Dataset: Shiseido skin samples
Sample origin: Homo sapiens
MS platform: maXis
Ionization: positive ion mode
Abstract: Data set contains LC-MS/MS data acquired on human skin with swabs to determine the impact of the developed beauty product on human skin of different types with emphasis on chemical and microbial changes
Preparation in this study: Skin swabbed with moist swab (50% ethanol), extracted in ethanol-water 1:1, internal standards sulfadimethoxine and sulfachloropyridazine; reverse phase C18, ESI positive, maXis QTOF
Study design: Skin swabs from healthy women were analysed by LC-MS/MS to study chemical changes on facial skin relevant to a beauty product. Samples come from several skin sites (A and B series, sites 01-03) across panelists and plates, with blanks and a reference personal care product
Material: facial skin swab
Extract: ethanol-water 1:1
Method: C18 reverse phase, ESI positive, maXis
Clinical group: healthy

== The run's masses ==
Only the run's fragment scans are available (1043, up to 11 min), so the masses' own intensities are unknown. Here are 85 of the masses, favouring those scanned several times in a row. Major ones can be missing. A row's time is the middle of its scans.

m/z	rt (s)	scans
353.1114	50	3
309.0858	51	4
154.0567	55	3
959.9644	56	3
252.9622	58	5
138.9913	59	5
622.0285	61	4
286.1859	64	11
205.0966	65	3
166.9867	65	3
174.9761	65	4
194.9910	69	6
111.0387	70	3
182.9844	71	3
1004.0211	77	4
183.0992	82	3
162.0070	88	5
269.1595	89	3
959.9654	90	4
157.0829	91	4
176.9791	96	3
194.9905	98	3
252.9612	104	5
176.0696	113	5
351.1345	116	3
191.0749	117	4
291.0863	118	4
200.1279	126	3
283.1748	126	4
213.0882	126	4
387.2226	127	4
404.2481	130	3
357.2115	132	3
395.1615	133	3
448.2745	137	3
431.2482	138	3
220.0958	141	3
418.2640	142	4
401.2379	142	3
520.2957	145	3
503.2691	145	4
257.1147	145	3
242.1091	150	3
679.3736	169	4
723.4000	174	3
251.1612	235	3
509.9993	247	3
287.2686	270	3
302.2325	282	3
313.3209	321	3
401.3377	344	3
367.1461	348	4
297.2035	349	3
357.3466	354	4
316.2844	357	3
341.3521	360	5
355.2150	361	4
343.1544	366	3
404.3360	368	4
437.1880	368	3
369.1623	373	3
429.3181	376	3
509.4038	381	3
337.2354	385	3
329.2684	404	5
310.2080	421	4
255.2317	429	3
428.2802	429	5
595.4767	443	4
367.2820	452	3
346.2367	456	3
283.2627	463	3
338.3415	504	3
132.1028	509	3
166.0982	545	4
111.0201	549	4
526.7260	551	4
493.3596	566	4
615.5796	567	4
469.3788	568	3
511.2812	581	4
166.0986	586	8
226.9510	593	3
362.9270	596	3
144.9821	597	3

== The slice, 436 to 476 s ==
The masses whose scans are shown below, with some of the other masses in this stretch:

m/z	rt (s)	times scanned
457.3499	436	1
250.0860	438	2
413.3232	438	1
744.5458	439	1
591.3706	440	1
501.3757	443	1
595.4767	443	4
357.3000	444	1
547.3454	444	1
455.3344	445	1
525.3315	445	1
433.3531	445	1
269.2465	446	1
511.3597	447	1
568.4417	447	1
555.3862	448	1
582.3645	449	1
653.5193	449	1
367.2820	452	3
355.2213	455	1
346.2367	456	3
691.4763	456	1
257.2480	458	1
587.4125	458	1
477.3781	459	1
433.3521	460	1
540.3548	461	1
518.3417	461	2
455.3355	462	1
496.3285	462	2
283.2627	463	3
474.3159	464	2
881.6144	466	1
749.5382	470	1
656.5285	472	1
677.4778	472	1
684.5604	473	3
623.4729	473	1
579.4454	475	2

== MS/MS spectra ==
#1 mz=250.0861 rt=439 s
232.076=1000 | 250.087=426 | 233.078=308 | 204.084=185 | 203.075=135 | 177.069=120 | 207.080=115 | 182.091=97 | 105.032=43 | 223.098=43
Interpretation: Precursor loses H2O to 232.076, HNCO to 207.080. Peaks explained: 232.076 C16H10NO+, 207.080 C15H11O+, 177.069 C14H9+. [M+H]+ of C16H11NO2; best candidate, uncertain: 2-Cyano-3,3-diphenylacrylic acid, N#CC(C(=O)O)=C(c1ccccc1)c1ccccc1.
Ranked candidates for C16H11NO2 [M+H]+: 2-Cyano-3,3-diphenylacrylic acid, N#CC(C(=O)O)=C(c1ccccc1)c1ccccc1 0.65; none of these 0.35

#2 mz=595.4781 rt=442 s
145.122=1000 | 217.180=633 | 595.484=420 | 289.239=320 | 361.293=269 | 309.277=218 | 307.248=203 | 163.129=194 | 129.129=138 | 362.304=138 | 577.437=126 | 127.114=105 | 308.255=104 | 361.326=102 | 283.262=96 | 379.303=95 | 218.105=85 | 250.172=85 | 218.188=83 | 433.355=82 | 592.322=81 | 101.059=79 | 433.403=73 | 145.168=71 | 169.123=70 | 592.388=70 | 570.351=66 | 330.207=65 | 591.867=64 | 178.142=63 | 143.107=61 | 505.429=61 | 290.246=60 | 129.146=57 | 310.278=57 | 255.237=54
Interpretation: Fragment formulas: 361.293 C20H41O5+, 289.239 C16H33O4+, 217.180 C12H25O3+, 145.122 C8H17O2+. Tentative composition C32H67O9+.
Ranked candidates for C32H66O9 [M+H]+: OCCCCOCCCCOCCCCOCCCCOCCCCOCCCCOCCCCOCCCCO 0.20; CCC(O)COC(CC)COC(CC)COC(CC)COC(CC)COC(CC)COC(CC)COC(CC)CO 0.15; none of these 0.65

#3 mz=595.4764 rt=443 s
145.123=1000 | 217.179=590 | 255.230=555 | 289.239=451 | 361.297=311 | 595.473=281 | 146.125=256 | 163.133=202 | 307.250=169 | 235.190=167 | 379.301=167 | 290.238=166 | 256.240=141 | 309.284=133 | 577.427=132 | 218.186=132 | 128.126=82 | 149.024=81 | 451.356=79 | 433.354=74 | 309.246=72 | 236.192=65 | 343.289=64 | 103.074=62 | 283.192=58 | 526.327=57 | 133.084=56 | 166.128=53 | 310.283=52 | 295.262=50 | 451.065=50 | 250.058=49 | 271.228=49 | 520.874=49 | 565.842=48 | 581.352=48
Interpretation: [M+H]+ of C32H66O9; best candidate, uncertain: OCCCCOCCCCOCCCCOCCCCOCCCCOCCCCOCCCCOCCCCO.
Ranked candidates for C32H66O9 [M+H]+: OCCCCOCCCCOCCCCOCCCCOCCCCOCCCCOCCCCOCCCCO 0.51; none of these 0.49

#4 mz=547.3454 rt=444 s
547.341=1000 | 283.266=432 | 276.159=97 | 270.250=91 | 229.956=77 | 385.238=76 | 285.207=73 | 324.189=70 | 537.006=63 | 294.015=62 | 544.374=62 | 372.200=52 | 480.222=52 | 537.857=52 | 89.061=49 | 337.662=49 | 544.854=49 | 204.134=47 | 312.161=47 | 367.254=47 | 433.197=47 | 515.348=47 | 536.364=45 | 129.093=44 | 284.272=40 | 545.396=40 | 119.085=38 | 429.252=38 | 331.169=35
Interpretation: Low-mass fragments fit 129.093 C7H13O2+, 89.061 C4H9O2+.

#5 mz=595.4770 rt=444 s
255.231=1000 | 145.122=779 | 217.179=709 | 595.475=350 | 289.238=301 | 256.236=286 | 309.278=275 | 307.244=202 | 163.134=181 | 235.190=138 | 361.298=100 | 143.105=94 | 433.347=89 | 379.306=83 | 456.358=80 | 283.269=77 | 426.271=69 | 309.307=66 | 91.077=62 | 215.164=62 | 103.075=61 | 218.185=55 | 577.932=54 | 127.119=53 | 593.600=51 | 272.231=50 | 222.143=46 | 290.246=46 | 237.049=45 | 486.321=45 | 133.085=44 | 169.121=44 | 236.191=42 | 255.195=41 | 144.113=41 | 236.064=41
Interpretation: [M+H]+ of C32H66O9; best candidate, uncertain: OCCCCOCCCCOCCCCOCCCCOCCCCOCCCCOCCCCOCCCCO.
Ranked candidates for C32H66O9 [M+H]+: OCCCCOCCCCOCCCCOCCCCOCCCCOCCCCOCCCCOCCCCO 0.51; none of these 0.49

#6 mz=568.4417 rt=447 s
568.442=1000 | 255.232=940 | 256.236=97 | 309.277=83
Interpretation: Assigned ions: 309.277 C20H37O2+, 255.232 C16H31O2+. Likely formula C29H58O9 ([M+NH4]+, ion C29H62NO9+).
Ranked candidates for C29H58O9 [M+NH4]+: CCCCCCCCCCCCCC(=O)OCCOCCOCCOCCOCCOCCOCCOC (in silico) 0.21; none of these 0.79

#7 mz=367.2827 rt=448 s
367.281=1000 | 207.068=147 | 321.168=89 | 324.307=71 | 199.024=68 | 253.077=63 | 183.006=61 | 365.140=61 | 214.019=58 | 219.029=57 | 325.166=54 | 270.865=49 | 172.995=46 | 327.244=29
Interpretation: Ion formula C20H40NaO4+; adduct and structure open. This ion alone may not settle the call.

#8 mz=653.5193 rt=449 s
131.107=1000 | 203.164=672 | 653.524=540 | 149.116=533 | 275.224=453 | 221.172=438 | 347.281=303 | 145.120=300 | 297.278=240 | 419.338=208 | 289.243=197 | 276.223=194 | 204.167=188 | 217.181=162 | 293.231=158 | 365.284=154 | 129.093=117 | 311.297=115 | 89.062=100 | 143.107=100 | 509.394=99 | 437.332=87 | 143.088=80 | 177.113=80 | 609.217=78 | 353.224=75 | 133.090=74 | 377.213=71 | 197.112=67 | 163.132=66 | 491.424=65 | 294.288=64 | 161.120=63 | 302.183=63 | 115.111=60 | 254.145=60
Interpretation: Tentative composition C35H73O10+.

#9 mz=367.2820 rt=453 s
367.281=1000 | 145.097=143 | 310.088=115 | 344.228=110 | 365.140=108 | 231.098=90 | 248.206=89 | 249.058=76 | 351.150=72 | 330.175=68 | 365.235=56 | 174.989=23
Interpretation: Tentative composition C20H40NaO4+. This ion alone may not settle the call.

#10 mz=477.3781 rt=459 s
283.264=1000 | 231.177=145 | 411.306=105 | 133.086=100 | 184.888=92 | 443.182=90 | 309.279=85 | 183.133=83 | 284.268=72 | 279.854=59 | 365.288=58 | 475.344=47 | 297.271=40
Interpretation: Ion formula C26H53O7+; adduct and structure open. This ion alone may not settle the call.

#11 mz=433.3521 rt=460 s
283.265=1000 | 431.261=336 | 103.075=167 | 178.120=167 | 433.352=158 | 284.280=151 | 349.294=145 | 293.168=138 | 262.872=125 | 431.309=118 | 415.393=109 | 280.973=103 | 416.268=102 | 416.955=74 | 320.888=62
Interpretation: [M+H]+ of C24H48O6; a weak lead is 2-[2-[2-(2-hydroxyethoxy)ethoxy]ethoxy]ethyl hexadecanoate, CCCCCCCCCCCCCCCC(=O)OCCOCCOCCOCCO or something close to it. This scan alone may not settle the call.

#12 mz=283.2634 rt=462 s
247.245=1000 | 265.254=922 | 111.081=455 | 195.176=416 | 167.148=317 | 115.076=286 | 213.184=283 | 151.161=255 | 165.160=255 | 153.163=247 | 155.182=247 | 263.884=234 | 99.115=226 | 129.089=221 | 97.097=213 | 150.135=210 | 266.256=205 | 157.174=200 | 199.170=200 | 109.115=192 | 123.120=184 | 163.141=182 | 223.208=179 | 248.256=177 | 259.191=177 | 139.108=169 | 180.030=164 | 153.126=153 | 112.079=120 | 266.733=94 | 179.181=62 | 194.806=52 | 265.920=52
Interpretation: Precursor loses H2O to 265.254. Assigned product ions: 265.254 C18H33O+, 111.081 C7H11O+. Likely formula C18H34O2 ([M+H]+, ion C18H35O2+).

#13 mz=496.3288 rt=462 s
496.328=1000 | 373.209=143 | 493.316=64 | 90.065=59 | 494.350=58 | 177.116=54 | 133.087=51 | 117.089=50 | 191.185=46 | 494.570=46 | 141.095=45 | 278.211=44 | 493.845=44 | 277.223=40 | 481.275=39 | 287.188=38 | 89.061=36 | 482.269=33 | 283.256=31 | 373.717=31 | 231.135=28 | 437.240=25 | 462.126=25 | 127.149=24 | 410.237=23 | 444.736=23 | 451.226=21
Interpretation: Low-mass fragments fit 127.149 C9H19+, 89.061 C4H9O2+. Often a marker: 89.061 (polyethylene glycol unit); isomers are possible.

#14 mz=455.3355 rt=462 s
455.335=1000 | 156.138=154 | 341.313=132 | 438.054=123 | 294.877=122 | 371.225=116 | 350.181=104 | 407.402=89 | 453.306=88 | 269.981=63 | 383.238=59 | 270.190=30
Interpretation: Appears at about the same time as scan 11, and together they fit one molecule, C24H48O6, as [M+H]+ there and [M+Na]+ here. That would make the ion C24H48NaO6+.

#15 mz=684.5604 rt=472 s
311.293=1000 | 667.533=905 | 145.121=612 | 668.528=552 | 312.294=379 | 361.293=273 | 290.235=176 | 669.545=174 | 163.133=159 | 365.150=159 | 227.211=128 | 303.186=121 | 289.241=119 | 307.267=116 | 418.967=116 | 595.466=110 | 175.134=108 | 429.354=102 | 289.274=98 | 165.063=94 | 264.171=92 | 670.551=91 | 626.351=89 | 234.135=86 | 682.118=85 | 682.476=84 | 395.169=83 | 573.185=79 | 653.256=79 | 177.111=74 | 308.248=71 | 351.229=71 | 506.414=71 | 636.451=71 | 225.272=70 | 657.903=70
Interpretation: Precursor loses NH3 to 667.533. Ranked ion formulas (unconfirmed): C43H74NO5+ 0.56; C38H74N3O7+ 0.10. The first would be C43H70O5 as [M+NH4]+. Under C43H74NO5+: fragments: 667.533 C43H71O5+, 311.293 C20H39O2+.

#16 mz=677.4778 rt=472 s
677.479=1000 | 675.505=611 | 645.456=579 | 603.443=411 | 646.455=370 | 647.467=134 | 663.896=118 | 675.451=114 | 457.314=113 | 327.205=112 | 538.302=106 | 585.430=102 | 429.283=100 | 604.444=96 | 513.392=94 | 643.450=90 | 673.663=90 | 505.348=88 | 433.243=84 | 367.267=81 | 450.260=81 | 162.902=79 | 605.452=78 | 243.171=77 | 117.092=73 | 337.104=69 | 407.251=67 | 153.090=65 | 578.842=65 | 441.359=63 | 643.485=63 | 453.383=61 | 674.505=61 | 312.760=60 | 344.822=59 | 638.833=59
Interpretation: Precursor loses CH2O to 647.467, CH4O to 645.456, H2S to 643.485.

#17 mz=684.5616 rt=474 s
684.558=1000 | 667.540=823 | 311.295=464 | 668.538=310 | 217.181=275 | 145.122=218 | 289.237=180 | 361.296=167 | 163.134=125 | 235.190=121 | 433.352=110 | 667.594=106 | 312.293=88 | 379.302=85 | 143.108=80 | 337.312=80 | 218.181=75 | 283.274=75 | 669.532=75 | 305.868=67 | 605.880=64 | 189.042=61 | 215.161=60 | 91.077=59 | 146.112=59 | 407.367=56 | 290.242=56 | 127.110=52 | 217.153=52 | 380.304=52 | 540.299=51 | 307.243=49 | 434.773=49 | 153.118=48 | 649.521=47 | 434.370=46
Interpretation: Precursor loses NH3 to 667.540. Tentative composition C36H78NO10+. This spectrum alone may not be enough to confirm it.

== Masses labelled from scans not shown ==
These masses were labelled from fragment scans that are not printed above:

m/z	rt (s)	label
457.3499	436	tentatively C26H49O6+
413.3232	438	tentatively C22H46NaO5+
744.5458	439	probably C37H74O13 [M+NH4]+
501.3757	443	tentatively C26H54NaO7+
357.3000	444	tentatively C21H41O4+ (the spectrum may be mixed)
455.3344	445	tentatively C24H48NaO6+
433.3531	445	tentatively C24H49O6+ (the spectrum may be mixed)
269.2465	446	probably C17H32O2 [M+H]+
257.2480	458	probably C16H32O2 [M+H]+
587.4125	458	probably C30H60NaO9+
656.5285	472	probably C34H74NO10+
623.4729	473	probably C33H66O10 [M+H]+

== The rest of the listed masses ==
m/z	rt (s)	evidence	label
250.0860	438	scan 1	tentatively 2-Cyano-3,3-diphenylacrylic acid, C16H11NO2 [M+H]+
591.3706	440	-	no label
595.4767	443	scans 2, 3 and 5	tentatively OCCCCOCCCCOCCCCOCCCCOCCCCOCCCCOCCCCOCCCCO, C32H66O9 [M+H]+
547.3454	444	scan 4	no label
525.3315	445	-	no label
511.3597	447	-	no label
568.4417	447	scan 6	probably C29H58O9 [M+NH4]+
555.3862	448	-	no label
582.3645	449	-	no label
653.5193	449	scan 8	tentatively C35H73O10+
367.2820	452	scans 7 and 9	probably C20H40NaO4+
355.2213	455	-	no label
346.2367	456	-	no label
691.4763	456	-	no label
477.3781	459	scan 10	probably C26H53O7+
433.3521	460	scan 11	tentatively 2-[2-[2-(2-hydroxyethoxy)ethoxy]ethoxy]ethyl hexadecanoate or an isomer, C24H48O6 [M+H]+, usually a lab contaminant
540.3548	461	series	likely a PEG-type polymer or detergent, one of a series 44.026 Da apart in neutral mass
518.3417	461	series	likely a PEG-type polymer or detergent, one of a series 44.026 Da apart in neutral mass
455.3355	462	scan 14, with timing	probably [M+Na]+ of the molecule that gives 433.3521 (C24H48O6), usually a lab contaminant
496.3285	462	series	likely a PEG-type polymer or detergent, one of a series 44.026 Da apart in neutral mass
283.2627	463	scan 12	probably C18H34O2 [M+H]+
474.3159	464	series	likely a PEG-type polymer or detergent, one of a series 44.026 Da apart in neutral mass
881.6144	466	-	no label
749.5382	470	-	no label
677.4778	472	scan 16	no label
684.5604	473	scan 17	tentatively C36H78NO10+
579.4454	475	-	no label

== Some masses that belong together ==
- At 460 s, 2 masses probably come from one molecule, tentatively 2-[2-[2-(2-hydroxyethoxy)ethoxy]ethoxy]ethyl hexadecanoate or an isomer (C24H48O6), usually a lab contaminant: 433.3521 [M+H]+ and 455.3355 [M+Na]+.